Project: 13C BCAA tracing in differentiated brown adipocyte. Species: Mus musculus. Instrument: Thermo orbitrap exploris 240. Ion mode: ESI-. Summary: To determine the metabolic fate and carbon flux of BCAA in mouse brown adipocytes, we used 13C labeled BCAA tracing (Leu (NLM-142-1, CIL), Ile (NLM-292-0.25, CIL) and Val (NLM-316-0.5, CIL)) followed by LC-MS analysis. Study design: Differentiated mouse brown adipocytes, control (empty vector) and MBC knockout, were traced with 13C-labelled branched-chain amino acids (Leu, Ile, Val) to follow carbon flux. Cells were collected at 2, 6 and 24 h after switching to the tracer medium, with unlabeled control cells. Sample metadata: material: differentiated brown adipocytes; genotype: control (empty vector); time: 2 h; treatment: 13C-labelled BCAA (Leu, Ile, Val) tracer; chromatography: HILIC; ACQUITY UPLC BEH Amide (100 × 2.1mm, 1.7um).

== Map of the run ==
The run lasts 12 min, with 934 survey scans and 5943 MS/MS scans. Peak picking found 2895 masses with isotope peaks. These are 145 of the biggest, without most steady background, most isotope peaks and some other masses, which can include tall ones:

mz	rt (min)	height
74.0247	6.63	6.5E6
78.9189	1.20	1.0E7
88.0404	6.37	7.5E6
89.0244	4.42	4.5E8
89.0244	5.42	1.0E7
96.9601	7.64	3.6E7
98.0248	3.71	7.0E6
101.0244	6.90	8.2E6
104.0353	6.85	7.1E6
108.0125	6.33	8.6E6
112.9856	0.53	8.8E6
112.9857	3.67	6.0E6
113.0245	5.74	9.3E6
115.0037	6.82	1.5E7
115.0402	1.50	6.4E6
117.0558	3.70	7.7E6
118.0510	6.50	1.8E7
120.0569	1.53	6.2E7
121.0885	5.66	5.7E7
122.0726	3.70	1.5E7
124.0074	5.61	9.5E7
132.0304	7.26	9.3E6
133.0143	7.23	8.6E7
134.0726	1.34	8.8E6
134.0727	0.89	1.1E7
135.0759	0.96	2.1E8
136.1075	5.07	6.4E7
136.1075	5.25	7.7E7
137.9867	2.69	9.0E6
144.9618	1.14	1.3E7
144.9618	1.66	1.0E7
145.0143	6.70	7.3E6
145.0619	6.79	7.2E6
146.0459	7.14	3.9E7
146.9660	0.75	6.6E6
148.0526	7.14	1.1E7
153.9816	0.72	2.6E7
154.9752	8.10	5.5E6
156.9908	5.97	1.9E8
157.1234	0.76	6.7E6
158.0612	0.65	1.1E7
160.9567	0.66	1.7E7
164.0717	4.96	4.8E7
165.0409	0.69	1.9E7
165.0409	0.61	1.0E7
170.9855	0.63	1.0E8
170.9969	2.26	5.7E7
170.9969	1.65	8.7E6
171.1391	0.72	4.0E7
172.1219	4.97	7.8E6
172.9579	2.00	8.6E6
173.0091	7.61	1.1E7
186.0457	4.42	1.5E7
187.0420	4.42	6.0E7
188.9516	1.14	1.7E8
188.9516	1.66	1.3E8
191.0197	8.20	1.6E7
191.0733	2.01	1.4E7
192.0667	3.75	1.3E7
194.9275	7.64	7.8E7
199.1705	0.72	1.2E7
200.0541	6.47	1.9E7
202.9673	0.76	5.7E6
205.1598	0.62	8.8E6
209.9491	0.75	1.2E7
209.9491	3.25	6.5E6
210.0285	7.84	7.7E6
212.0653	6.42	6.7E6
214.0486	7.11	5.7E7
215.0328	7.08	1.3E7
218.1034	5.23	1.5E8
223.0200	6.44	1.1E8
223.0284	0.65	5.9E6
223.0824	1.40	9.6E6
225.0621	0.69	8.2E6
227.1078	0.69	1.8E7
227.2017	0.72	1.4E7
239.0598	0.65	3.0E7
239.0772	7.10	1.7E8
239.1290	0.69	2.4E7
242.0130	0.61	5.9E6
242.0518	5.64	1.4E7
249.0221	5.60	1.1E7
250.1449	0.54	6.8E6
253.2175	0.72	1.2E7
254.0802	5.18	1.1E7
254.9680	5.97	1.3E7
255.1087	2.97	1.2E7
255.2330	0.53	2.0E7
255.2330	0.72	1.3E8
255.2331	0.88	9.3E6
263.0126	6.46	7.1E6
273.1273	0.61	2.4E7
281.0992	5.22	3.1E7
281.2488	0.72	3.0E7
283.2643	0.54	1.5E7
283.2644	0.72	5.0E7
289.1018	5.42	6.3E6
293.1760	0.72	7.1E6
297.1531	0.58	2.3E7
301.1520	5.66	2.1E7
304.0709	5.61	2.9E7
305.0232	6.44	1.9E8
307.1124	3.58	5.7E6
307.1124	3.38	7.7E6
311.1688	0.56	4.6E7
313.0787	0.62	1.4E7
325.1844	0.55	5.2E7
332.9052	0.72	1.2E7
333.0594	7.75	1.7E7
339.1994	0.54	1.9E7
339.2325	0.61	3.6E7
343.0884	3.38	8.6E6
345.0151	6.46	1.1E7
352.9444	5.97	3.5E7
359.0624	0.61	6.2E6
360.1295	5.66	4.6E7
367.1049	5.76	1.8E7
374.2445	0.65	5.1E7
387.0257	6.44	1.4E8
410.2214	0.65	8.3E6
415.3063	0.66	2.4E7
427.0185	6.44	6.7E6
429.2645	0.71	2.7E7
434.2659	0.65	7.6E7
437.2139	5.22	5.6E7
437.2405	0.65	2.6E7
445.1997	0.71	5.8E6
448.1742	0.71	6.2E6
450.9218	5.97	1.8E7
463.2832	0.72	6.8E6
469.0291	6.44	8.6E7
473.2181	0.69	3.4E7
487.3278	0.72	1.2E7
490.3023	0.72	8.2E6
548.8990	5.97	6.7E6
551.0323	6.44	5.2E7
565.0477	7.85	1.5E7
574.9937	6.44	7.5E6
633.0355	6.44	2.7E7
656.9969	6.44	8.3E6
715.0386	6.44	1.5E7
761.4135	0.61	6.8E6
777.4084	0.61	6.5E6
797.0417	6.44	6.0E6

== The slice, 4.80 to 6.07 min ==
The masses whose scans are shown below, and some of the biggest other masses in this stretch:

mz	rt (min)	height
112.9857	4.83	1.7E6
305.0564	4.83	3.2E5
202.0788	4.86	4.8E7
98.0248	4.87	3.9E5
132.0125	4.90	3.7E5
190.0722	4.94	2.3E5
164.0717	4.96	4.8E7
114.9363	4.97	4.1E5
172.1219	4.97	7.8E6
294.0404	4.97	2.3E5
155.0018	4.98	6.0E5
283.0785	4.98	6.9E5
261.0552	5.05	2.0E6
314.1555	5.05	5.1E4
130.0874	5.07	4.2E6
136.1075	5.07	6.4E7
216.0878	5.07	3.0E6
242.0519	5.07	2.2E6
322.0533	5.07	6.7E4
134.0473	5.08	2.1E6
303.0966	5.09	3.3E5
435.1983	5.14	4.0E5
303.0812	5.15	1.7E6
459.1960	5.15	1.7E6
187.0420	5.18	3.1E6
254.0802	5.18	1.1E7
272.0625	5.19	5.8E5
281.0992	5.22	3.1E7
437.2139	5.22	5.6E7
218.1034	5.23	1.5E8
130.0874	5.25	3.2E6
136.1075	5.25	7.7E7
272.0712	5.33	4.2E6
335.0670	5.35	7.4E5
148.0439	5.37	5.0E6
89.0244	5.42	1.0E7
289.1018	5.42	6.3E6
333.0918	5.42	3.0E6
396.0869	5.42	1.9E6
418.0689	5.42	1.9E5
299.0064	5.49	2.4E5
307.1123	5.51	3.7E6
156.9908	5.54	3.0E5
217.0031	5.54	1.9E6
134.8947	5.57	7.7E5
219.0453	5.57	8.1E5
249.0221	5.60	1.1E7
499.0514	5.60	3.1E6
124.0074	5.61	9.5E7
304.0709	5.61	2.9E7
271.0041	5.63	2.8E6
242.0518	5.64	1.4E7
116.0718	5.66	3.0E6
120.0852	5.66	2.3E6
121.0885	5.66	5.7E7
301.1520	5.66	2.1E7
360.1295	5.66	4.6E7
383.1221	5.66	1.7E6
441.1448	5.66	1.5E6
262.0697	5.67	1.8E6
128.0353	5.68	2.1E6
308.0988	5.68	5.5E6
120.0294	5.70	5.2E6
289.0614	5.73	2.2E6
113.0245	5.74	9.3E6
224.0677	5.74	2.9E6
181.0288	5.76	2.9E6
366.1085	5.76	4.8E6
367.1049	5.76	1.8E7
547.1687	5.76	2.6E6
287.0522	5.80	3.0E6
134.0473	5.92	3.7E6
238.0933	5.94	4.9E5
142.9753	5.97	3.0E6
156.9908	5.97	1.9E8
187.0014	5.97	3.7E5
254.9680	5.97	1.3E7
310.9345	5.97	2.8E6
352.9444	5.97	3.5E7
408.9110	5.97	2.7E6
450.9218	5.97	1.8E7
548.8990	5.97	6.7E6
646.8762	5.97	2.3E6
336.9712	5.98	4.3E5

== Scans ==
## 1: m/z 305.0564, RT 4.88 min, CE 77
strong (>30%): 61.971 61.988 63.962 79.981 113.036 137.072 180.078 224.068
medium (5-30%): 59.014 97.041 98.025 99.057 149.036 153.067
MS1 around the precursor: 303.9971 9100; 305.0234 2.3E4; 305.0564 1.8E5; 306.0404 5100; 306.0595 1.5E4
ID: Tentative composition C9H13N4O6S-. Estimated probability 0.81.
Annotated peaks:
224.068: C9H10N3O4-
180.078: C8H10N3O2-
153.067: C7H9N2O2-
149.036: C7H5N2O2-
137.072: C7H9N2O-
113.036: C4H5N2O2-
99.057: C4H7N2O-
98.025: C4H4NO2-
97.041: C4H5N2O-
59.014: C2H3O2-

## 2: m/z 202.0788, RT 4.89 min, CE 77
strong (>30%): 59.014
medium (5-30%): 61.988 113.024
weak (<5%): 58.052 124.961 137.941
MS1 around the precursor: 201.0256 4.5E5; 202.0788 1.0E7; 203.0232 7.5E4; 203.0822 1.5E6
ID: No confident match or formula.

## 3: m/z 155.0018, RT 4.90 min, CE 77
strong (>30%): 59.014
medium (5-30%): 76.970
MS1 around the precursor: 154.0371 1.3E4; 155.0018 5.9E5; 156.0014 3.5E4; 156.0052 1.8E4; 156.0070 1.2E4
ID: Tentative composition C3H7O5S-. This scan alone may not settle the call. Estimated probability 0.87.
Annotated peaks:
76.970: CHO2S-
59.014: C2H3O2-

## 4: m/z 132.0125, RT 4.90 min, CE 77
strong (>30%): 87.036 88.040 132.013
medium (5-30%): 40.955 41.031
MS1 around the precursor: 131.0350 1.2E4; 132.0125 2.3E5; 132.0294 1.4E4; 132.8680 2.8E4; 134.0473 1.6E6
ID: Tentative composition C4H6NO2S-. Estimated probability 0.81.
Annotated peaks:
132.013: C4H6NO2S- (precursor)
88.040: C3H6NO2-

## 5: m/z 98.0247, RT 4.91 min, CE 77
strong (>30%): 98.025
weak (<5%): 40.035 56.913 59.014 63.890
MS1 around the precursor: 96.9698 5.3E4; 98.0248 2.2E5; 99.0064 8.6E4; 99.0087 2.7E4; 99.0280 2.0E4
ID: Ion C4H4NO2-, likely [M-H]- of C4H5NO2; structure open.

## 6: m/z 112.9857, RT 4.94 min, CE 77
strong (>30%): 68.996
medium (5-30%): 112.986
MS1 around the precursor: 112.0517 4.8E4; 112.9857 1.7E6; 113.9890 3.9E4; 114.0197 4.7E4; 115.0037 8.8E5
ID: [M-H]- of C2HF3O2, probably Trifluoroacetic acid, O=C(O)C(F)(F)F. Estimated probability 0.82. Class: Carboxylic acids and derivatives.
Annotated peaks:
112.986: C2F3O2- (precursor)
68.996: CF3-
Possible structures for C2HF3O2 [M-H]- (probability):
Trifluoroacetic acid, O=C(O)C(F)(F)F (0.82)
something else (0.18)

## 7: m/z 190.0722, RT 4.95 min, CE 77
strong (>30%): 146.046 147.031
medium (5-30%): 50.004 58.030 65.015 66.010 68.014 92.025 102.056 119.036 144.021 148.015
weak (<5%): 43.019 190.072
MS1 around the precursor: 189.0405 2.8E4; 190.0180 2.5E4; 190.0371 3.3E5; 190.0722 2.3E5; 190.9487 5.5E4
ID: Ion formula C7H12NO5-; adduct and structure open. The spectrum may be mixed.

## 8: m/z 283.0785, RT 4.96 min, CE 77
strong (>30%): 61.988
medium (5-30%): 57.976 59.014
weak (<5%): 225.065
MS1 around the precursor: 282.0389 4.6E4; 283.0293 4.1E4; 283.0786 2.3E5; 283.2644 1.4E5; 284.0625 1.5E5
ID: Small ions: 59.014 C2H3O2-. Ranked ion formulas (unconfirmed): C8H15N2O9- 0.48.

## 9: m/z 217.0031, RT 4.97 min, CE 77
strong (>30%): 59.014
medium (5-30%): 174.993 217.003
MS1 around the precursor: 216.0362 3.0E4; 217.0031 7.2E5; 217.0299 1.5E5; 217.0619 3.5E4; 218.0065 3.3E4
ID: Neutral losses: C2H2O to 174.993. Small ions: 59.014 C2H3O2-. Ranked ion formulas (unconfirmed): C4H11O6P2- 0.13.

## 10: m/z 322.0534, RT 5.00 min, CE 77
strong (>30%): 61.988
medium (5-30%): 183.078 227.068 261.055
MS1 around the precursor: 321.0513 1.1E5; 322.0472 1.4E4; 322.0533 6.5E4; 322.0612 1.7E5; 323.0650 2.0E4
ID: Ranked ion formulas (unconfirmed): C10H16N3O5S2- 0.15. The spectrum may be mixed.

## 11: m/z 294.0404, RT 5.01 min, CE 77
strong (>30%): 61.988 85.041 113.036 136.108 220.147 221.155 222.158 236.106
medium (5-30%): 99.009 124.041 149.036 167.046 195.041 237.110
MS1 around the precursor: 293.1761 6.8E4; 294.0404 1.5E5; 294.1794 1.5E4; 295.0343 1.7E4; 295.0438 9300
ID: Small ions: 124.041 C6H6NO2-, 113.036 C4H5N2O2-, 99.009 C4H3O3-, 85.041 C3H5N2O-.

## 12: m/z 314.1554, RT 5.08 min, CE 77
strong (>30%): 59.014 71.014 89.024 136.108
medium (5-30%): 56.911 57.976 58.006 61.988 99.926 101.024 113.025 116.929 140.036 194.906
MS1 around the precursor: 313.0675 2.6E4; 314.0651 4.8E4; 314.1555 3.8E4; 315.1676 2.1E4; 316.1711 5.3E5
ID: Small ions: 140.036 C6H6NO3-, 113.025 C5H5O3-, 101.024 C4H5O3-, 89.024 C3H5O3-, 71.014 C3H3O2-, 59.014 C2H3O2-. The spectrum may be mixed.

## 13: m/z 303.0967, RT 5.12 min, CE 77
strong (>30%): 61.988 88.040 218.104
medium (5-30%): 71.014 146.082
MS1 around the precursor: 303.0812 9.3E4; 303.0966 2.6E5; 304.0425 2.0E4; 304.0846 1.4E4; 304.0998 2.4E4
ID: Small ions: 146.082 C6H12NO3-, 88.040 C3H6NO2-, 71.014 C3H3O2-. Ranked ion formulas (unconfirmed): C9H20ClN2O7- 0.28.

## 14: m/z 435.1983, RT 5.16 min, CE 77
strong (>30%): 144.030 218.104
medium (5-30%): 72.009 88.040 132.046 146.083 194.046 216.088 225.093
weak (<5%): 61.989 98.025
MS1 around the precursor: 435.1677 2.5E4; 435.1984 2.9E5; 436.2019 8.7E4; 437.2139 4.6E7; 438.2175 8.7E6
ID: Small ions: 146.083 C6H12NO3-, 144.030 C5H6NO4-, 88.040 C3H6NO2-, 72.009 C2H2NO2-.

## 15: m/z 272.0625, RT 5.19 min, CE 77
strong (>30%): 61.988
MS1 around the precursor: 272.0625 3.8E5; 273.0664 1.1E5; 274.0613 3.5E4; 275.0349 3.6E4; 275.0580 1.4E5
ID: No annotation.

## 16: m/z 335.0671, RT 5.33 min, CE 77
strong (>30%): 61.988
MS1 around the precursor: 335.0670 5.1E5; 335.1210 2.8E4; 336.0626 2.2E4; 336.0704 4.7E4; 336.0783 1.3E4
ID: Ranked ion formulas (unconfirmed): C10H15N4O7S- 0.62; C18H11N2O5- 0.38.

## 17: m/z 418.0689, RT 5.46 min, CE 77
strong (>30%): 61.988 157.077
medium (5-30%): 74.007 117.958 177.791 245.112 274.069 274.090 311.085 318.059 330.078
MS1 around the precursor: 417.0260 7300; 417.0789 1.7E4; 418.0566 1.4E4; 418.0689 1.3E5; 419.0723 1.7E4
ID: Small ions: 157.077 C10H9N2-. Ranked ion formulas (unconfirmed): C16H15F3N3O5S- 0.35; C11H21N3O10PS- 0.18.

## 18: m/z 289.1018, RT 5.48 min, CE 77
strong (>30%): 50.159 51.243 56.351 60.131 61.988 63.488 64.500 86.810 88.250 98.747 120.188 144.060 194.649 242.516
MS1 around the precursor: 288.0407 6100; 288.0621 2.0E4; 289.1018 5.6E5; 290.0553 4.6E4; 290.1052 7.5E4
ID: Tentative composition C15H17N2O2S-. This ion alone may not settle the call. Some main peaks are unassigned, so the spectrum may be mixed.

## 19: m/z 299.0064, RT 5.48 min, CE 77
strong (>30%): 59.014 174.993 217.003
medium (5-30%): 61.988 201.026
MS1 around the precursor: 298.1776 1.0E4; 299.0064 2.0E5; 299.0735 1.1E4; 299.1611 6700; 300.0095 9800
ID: Ion C6H10F3O8S-, likely [M+CF3COO]- of C4H10O6S; structure open. This ion alone may not settle the call. Estimated probability 0.75.
Annotated peaks:
217.003: C4H9O8S-
174.993: C2H7O7S-
59.014: C2H3O2-

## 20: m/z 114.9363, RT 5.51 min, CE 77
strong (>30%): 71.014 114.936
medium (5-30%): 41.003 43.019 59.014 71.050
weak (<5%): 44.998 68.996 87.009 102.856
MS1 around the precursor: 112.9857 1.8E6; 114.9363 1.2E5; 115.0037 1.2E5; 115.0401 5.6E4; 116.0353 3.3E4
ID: Not annotated. The spectrum may be mixed.

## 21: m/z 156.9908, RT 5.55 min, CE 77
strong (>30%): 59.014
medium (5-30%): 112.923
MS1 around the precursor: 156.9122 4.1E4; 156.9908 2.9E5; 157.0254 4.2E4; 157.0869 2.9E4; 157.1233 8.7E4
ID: Neutral losses: H3PO4 to 59.014. Small ions: 59.014 C2H3O2-.

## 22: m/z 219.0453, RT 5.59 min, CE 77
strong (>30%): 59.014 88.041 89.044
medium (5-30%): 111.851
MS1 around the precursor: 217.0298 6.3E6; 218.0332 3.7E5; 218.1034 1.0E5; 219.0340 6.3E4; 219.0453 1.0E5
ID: Ion formula C6H14ClO6-; adduct and structure open. The selected precursor is its M+2 isotope peak.

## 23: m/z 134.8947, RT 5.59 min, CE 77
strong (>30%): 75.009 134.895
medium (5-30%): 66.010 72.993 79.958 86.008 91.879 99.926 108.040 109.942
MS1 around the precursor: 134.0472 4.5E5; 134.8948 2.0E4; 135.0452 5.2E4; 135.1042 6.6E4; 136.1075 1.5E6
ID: Unknown. The spectrum may be mixed.

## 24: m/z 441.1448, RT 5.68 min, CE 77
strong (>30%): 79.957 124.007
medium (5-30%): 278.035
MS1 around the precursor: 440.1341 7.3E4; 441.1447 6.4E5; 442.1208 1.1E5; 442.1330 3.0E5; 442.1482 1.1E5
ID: Ranked ion formulas (unconfirmed): C18H25N4O7S- 0.39.

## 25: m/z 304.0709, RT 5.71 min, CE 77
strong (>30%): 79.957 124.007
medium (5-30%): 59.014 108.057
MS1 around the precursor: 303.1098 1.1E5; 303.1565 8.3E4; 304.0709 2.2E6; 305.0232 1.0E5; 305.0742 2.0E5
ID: Neutral losses: C6H12O6 to 124.007. Ranked ion formulas (unconfirmed): C8H18NO9S- 0.60. The first would be C8H19NO9S as [M-H]-. Assuming C8H18NO9S-: assigned ions: 124.007 C2H6NO3S-, 59.014 C2H3O2-.

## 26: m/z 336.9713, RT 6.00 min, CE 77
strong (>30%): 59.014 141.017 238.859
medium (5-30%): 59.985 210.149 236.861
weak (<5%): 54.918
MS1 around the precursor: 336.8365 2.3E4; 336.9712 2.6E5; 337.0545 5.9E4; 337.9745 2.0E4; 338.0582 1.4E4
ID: Probably not a sample metabolite as such: salt cluster ion, C6H12O10PNaK-. Estimated probability 0.83.

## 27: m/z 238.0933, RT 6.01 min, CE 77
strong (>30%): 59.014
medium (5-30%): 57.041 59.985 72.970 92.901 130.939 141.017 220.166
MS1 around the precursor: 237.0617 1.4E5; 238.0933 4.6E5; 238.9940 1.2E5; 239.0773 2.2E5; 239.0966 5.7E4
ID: Tentative composition C8H16NO7-. Estimated probability 0.53.
Annotated peaks:
59.014: C2H3O2-

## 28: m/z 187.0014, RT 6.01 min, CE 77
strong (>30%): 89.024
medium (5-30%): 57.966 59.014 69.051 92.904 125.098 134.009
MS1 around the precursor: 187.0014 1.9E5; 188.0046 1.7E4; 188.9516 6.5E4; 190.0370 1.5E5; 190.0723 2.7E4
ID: Tentative composition C3H8O7P-. Estimated probability 0.51.
Annotated peaks:
89.024: C3H5O3-
59.014: C2H3O2-

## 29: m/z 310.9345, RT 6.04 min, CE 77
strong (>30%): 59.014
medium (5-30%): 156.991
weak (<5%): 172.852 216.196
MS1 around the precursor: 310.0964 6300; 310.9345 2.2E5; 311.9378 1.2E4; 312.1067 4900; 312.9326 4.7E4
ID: Probably not a sample metabolite as such: salt cluster ion, C4H10O9PK2-. This scan alone may not settle the call. Estimated probability 0.94.

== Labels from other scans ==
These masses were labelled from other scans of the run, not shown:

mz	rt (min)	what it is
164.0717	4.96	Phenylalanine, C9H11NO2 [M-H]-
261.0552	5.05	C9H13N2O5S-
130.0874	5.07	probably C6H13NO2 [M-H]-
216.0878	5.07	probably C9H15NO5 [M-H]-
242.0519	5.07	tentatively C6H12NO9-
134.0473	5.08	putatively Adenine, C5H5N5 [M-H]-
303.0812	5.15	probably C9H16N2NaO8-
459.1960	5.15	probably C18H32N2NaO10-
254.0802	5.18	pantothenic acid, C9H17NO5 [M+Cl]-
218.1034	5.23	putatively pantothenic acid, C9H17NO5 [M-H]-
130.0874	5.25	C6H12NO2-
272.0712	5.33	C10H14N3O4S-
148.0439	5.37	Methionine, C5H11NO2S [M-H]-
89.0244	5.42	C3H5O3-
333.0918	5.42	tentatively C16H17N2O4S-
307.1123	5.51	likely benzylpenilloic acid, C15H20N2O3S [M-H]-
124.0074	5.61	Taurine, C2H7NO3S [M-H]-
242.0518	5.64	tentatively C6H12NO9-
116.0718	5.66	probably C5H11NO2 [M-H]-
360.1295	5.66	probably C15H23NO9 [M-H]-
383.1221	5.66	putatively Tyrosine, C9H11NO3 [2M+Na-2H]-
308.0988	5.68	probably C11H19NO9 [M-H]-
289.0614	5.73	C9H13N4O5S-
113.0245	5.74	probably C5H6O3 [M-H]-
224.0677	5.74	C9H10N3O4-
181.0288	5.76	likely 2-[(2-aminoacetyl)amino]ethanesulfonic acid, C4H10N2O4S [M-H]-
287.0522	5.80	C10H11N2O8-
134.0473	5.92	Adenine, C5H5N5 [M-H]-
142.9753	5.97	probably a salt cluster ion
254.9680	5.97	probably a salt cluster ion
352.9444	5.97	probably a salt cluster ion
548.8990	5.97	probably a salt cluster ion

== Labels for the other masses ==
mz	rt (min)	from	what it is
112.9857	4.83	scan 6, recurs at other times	likely Trifluoroacetic acid, C2HF3O2 [M-H]-, usually a lab contaminant (perhaps background, or a peak's tail)
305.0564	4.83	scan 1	tentatively C9H13N4O6S-
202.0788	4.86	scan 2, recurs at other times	unassigned (perhaps background, or a peak's tail)
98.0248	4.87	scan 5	probably C4H5NO2 [M-H]-
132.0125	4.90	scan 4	tentatively C4H6NO2S-
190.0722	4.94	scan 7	probably C7H12NO5- (the spectrum may be mixed)
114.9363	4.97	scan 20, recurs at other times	unassigned (perhaps background, or a peak's tail)
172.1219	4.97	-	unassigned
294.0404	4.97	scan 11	unassigned
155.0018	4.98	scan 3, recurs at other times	tentatively C3H7O5S- (perhaps background, or a peak's tail)
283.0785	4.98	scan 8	unassigned
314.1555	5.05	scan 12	unassigned
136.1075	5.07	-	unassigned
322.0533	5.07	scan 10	unassigned
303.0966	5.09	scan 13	unassigned
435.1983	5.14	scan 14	unassigned
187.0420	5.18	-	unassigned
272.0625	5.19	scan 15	unassigned
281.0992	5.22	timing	probably [M+NO3]- of the molecule that gives 218.1034 (putatively pantothenic acid)
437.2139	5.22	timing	probably [2M-H]- of the molecule that gives 218.1034 (putatively pantothenic acid)
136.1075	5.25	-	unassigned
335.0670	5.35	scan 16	unassigned
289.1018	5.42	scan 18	tentatively C15H17N2O2S- (the spectrum may be mixed)
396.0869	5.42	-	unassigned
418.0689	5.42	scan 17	unassigned
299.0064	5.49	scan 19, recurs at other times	probably C4H10O6S [M+CF3COO]- (perhaps background, or a peak's tail)
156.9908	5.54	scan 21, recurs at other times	unassigned (perhaps background, or a peak's tail)
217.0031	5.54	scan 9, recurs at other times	unassigned (perhaps background, or a peak's tail)
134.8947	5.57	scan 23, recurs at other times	unassigned (perhaps background, or a peak's tail)
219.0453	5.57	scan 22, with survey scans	probably an isotope peak of 217.0480
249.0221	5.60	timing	probably [2M-H]- of the molecule that gives 124.0074 (Taurine)
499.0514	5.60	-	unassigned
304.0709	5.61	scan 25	unassigned
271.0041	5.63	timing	probably [2M+Na-2H]- of the molecule that gives 124.0074 (Taurine)
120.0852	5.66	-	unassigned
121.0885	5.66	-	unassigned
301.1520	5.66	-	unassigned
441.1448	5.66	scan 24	unassigned
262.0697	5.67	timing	probably [M-H+CH3COONa]- of the molecule that gives 383.1221 (putatively Tyrosine)
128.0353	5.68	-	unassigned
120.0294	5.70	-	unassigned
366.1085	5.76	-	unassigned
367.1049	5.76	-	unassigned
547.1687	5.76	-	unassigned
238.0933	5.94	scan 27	tentatively C8H16NO7-
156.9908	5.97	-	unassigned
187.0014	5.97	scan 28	tentatively C3H8O7P-
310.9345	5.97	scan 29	probably a salt cluster ion
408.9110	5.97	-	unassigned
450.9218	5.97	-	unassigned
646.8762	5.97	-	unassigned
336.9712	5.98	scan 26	probably a salt cluster ion

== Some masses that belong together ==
- At 5.23 min, 3 masses probably come from one molecule, putatively pantothenic acid (C9H17NO5): 218.1034 [M-H]-, 281.0992 [M+NO3]- and 437.2139 [2M-H]-.
- At 5.61 min, 3 masses probably come from one molecule, Taurine (C2H7NO3S): 124.0074 [M-H]-, 249.0221 [2M-H]- and 271.0041 [2M+Na-2H]-.
- At 5.66 min, 2 masses probably come from one molecule, putatively Tyrosine (C9H11NO3): 383.1221 [2M+Na-2H]- and 262.0697 [M-H+CH3COONa]-.